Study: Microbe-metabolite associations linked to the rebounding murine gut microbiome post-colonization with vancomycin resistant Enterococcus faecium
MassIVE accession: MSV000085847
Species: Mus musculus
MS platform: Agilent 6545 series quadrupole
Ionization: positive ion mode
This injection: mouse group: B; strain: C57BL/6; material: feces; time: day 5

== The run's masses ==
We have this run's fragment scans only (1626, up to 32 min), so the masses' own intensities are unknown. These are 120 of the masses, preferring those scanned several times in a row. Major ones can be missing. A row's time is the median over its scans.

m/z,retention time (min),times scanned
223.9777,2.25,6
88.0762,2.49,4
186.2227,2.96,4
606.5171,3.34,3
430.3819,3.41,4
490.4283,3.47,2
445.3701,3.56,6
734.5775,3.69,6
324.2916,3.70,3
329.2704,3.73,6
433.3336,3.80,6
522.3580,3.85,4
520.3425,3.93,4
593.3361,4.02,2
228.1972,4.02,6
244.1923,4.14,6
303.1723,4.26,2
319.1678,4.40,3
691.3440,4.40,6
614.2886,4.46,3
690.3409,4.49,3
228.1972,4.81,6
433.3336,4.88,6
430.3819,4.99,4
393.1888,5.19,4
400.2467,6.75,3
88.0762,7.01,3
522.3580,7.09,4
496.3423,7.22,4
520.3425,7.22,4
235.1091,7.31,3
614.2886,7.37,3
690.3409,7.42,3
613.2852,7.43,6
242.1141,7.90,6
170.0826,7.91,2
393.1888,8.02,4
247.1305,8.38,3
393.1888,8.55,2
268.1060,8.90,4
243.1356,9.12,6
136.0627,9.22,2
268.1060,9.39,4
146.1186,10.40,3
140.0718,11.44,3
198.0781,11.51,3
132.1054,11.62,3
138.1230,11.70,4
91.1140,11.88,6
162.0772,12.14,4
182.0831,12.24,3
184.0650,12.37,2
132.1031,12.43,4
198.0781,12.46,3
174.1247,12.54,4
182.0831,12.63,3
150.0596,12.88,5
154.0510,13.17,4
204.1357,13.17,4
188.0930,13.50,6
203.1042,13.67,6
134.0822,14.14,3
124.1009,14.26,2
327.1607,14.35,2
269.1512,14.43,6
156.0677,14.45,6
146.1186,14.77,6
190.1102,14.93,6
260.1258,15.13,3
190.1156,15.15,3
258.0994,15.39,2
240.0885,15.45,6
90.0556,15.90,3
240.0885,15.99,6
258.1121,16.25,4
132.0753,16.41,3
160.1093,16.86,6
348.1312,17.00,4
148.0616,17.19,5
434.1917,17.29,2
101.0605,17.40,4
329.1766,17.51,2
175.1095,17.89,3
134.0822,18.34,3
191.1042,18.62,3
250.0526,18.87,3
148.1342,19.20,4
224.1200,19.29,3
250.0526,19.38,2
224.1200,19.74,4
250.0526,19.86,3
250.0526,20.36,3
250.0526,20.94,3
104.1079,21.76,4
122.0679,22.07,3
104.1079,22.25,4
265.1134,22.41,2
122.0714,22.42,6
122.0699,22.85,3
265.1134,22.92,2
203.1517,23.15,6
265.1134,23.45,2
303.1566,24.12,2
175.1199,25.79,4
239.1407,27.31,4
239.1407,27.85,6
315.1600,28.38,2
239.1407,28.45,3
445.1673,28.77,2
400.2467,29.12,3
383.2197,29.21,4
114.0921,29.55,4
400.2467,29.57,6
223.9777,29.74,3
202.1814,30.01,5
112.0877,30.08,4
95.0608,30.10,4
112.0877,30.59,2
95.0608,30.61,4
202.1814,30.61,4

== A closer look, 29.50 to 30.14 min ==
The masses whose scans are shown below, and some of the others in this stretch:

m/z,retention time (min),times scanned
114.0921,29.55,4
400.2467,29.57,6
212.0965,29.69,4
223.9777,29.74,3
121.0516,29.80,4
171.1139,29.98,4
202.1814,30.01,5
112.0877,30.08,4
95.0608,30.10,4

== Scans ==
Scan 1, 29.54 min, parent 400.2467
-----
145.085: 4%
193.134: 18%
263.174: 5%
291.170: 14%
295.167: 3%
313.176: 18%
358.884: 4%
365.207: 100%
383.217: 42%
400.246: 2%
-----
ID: Likely formula C19H30N2O6 ([M+NH4]+, ion C19H34N3O6+).
Peak assignments:
400.246: precursor
383.217: C19H31N2O6+ loss of NH3
365.207: C19H29N2O5+ loss of H2O + NH3
313.176: C15H25N2O5+ loss of C4H9NO
291.170: C16H23N2O3+
263.174: C15H23N2O2+ loss of C4H11NO4
193.134: C11H17N2O+
145.085: C7H13O3+

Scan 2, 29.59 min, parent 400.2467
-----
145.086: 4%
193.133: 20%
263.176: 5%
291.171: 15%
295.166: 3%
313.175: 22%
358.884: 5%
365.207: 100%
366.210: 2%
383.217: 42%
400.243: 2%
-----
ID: Likely formula C19H30N2O6 ([M+NH4]+, ion C19H34N3O6+).
Peak assignments:
400.243: precursor
383.217: C19H31N2O6+ loss of NH3
365.207: C19H29N2O5+ loss of H2O + NH3
313.175: C15H25N2O5+ loss of C4H9NO
291.171: C16H23N2O3+
263.176: C15H23N2O2+ loss of C4H11NO4
193.133: C11H17N2O+

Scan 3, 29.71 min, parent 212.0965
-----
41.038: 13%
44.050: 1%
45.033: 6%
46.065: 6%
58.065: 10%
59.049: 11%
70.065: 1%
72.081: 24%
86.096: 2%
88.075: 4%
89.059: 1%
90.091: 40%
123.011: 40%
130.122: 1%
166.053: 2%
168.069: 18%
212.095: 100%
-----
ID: Ion formula C7H18NO4S+; adduct and structure open.
Peak assignments:
212.095: precursor
168.069: C5H14NO3S+ loss of C2H4O
166.053: C5H12NO3S+ loss of C2H6O
123.011: C3H7O3S+ loss of C4H11NO
90.091: C4H12NO+ loss of C3H6O3S
88.075: C4H10NO+ loss of C3H8O3S
86.096: C5H12N+ loss of C2H6O4S
72.081: C4H10N+ loss of C3H8O4S
59.049: C3H7O+ loss of C4H11NO3S
58.065: C3H8N+ loss of C4H10O4S
46.065: C2H8N+ loss of C5H10O4S
45.033: C2H5O+ loss of C5H13NO3S
41.038: C3H5+

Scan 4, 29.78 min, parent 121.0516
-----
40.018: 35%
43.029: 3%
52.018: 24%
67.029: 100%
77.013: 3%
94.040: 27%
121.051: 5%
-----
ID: Purine, C5H4N4, [M+H]+, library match (level 2). SMILES c1ncc2nc[nH]c2n1 No standard was run, so an isomer is possible.
Peak assignments:
121.051: precursor
94.040: C4H4N3+ loss of HCN
67.029: C3H3N2+ loss of C2H2N2
52.018: C3H2N+ loss of C2H3N3
40.018: C2H2N+ loss of C3H3N3

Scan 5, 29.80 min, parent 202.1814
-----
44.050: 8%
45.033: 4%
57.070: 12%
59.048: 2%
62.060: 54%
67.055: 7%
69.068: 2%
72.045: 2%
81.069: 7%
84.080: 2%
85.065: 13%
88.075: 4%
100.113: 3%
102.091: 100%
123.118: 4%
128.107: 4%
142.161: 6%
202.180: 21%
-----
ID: Level 2: 4-Hydroxy-1-(2-hydroxyethyl)-2,2,6,6-tetramethylpiperidine | C11H23NO2 | [M+H]+ | OCCN1C(C)(C)CC(O)CC1(C)C.
Peak assignments:
202.180: precursor
123.118: C9H15+
102.091: C5H12NO+ loss of C6H12O
85.065: C5H9O+ loss of C6H15NO
84.080: C5H10N+ tetrahydropyridinium (piperidine type)
62.060: C2H8NO+ loss of C9H16O
57.070: C4H9+ loss of C7H15NO2
44.050: C2H6N+ loss of C9H18O2

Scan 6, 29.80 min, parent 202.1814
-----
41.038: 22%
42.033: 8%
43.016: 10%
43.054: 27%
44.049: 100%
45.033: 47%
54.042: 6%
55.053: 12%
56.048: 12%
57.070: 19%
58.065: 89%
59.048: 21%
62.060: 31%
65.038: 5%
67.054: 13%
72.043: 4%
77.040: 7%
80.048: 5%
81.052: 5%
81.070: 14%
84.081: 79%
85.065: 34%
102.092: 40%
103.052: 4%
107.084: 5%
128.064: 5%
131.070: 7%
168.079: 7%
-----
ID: [M+H]+ of 4-Hydroxy-1-(2-hydroxyethyl)-2,2,6,6-tetramethylpiperidine (C11H23NO2); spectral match. CC1(C)CC(O)CC(C)(C)N1CCO.
Peak assignments:
102.092: C5H12NO+ loss of C6H12O
85.065: C5H9O+ loss of C6H15NO
84.081: C5H10N+ tetrahydropyridinium (piperidine type)
81.070: C6H9+
67.054: C5H7+
65.038: C5H5+
62.060: C2H8NO+ loss of C9H16O
59.048: C3H7O+ loss of C8H17NO
58.065: C3H8N+ loss of C8H16O2
57.070: C4H9+ loss of C7H15NO2
55.053: C4H7+ loss of C7H17NO2
45.033: C2H5O+ loss of C9H19NO
44.049: C2H6N+ loss of C9H18O2
42.033: C2H4N+ loss of C9H20O2
41.038: C3H5+ loss of C8H19NO2

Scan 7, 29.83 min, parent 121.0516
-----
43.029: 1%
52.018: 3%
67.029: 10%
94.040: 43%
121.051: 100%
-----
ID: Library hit: Purine; C5H4N4; [M+H]+; c1ncc2nc[nH]c2n1. Stereochemistry is not determined.
Peak assignments:
121.051: precursor
94.040: C4H4N3+ loss of HCN
67.029: C3H3N2+ loss of C2H2N2
52.018: C3H2N+ loss of C2H3N3

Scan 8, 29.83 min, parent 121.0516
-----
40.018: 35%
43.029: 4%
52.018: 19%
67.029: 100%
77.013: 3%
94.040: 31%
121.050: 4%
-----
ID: [M+H]+, C5H4N4, c1ncc2nc[nH]c2n1, Purine [level 2].
Peak assignments:
121.050: precursor
94.040: C4H4N3+ loss of HCN
67.029: C3H3N2+ loss of C2H2N2
52.018: C3H2N+ loss of C2H3N3
40.018: C2H2N+ loss of C3H3N3

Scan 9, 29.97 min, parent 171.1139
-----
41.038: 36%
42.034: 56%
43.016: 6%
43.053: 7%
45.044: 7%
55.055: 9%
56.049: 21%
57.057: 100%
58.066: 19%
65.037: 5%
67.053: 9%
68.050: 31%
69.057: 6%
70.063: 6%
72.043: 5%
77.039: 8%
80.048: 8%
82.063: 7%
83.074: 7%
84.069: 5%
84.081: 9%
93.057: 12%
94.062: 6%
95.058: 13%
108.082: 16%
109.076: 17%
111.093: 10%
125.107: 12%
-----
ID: Ion formula C8H15N2O2+; adduct and structure open.
Peak assignments:
125.107: C7H13N2+ loss of CH2O2
109.076: C6H9N2+ loss of C2H6O2
93.057: C6H7N+•
84.081: C5H10N+ loss of C3H5NO2
77.039: C6H5+
68.050: C4H6N+ loss of C4H9NO2
58.066: C3H8N+ loss of C5H7NO2
56.049: C3H6N+ loss of C5H9NO2
55.055: C4H7+ loss of C4H8N2O2
43.053: C3H7+ loss of C5H8N2O2
42.034: C2H4N+ loss of C6H11NO2
41.038: C3H5+ loss of C5H10N2O2

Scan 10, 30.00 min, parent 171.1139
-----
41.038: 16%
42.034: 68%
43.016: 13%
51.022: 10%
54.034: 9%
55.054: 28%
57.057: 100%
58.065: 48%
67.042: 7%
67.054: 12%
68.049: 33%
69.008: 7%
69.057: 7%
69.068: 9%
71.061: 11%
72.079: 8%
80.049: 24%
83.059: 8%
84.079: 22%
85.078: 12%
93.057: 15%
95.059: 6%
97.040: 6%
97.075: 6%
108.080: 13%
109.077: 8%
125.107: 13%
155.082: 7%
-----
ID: Ion formula C8H15N2O2+; adduct and structure open.
Peak assignments:
155.082: C7H11N2O2+ loss of CH4
125.107: C7H13N2+ loss of CH2O2
109.077: C6H9N2+ loss of C2H6O2
97.040: C4H5N2O+ loss of C4H10O
93.057: C6H7N+•
80.049: C5H6N+ loss of C3H9NO2
69.008: C2HN2O+ loss of C6H14O
68.049: C4H6N+ loss of C4H9NO2
67.054: C5H7+ loss of C3H8N2O2
58.065: C3H8N+ loss of C5H7NO2
55.054: C4H7+ loss of C4H8N2O2
54.034: C3H4N+ loss of C5H11NO2
51.022: C4H3+ loss of C4H12N2O2
42.034: C2H4N+ loss of C6H11NO2
41.038: C3H5+ loss of C5H10N2O2

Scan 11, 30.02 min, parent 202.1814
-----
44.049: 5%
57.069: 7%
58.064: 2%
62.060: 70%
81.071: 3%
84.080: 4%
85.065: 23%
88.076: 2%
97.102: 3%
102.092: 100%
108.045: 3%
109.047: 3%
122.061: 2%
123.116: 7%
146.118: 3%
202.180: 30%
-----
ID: Level 2: 4-Hydroxy-1-(2-hydroxyethyl)-2,2,6,6-tetramethylpiperidine | C11H23NO2 | [M+H]+ | CC1(C)CC(O)CC(C)(C)N1CCO Stereochemistry is not determined.
Peak assignments:
202.180: precursor
123.116: C9H15+
102.092: C5H12NO+ loss of C6H12O
88.076: C4H10NO+ loss of C7H14O
85.065: C5H9O+ loss of C6H15NO
84.080: C5H10N+ tetrahydropyridinium (piperidine type)
62.060: C2H8NO+ loss of C9H16O
58.064: C3H8N+ loss of C8H16O2
57.069: C4H9+ loss of C7H15NO2

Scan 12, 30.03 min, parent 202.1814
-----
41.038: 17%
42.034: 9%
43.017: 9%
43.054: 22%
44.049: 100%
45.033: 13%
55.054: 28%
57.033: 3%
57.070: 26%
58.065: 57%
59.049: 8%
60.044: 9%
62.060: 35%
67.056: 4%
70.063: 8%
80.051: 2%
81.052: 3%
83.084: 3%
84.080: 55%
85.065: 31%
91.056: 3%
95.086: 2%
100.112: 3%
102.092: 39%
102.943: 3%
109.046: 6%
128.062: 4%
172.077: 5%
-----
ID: C11H23NO2, seen as [M+H]+. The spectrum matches 4-Hydroxy-1-(2-hydroxyethyl)-2,2,6,6-tetramethylpiperidine, CC1(C)CC(O)CC(C)(C)N1CCO (MSI level 2).
Peak assignments:
85.065: C5H9O+ loss of C6H15NO
84.080: C5H10N+ tetrahydropyridinium (piperidine type)
62.060: C2H8NO+ loss of C9H16O
59.049: C3H7O+ loss of C8H17NO
58.065: C3H8N+ loss of C8H16O2
57.070: C4H9+ loss of C7H15NO2
55.054: C4H7+ loss of C7H17NO2
45.033: C2H5O+ loss of C9H19NO
44.049: C2H6N+ loss of C9H18O2
43.017: C2H3O+ loss of C9H21NO
42.034: C2H4N+ loss of C9H20O2
41.038: C3H5+ loss of C8H19NO2

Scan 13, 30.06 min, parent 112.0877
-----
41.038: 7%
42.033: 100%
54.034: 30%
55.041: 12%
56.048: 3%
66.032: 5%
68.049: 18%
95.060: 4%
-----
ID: Likely formula C5H9N3 ([M+H]+, ion C5H10N3+).
Peak assignments:
95.060: C5H7N2+ loss of NH3
68.049: C4H6N+ loss of CH4N2
54.034: C3H4N+ loss of C2H6N2
42.033: C2H4N+ loss of C3H6N2
41.038: C3H5+ loss of C2H5N3

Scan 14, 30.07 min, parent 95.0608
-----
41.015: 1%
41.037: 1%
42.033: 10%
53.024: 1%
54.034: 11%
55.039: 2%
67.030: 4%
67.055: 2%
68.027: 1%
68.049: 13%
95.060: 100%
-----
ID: Elutes with scan 13, and the two masses fit one molecule, C5H9N3, as [M+H]+ there and [M+H-NH3]+ here. So this ion is probably C5H7N2+.
Peak assignments:
95.060: precursor
68.049: C4H6N+ loss of HCN
67.030: C3H3N2+ loss of C2H4
54.034: C3H4N+ loss of C2H3N
42.033: C2H4N+ loss of C3H3N

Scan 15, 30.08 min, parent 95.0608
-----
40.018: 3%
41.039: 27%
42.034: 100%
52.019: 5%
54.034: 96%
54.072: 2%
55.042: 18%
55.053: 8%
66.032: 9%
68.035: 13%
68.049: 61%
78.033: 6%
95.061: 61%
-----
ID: Appears at about the same time as scan 13, and together they fit one molecule, C5H9N3, as [M+H]+ there and [M+H-NH3]+ here. That would make the ion C5H7N2+.
Peak assignments:
95.061: precursor
78.033: C5H4N+ loss of NH3
68.049: C4H6N+ loss of HCN
55.053: C4H7+ loss of CN2
54.034: C3H4N+ loss of C2H3N
52.019: C3H2N+ loss of C2H5N
42.034: C2H4N+ loss of C3H3N
41.039: C3H5+ loss of C2H2N2

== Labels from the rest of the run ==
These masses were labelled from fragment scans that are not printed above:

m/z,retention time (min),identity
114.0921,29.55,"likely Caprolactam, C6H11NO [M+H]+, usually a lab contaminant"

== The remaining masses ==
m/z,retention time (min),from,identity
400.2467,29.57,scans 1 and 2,probably C19H30N2O6 [M+NH4]+
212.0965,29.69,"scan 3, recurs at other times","C7H18NO4S+ (perhaps background, or a peak's tail)"
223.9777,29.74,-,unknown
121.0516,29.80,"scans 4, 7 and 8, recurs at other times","putatively Purine, C5H4N4 [M+H]+ (perhaps background, or a peak's tail)"
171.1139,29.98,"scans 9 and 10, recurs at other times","C8H15N2O2+ (perhaps background, or a peak's tail)"
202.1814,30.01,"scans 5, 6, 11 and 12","putatively 4-Hydroxy-1-(2-hydroxyethyl)-2,2,6,6-tetramethylpiperidine, C11H23NO2 [M+H]+, usually a lab contaminant"
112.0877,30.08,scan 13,probably C5H9N3 [M+H]+
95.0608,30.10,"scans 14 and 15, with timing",probably [M+H-NH3]+ of the molecule that gives 112.0877 (C5H9N3)

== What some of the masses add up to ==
- At 30.08 min, 2 masses probably come from one molecule, C5H9N3: 112.0877 [M+H]+ and 95.0608 [M+H-NH3]+.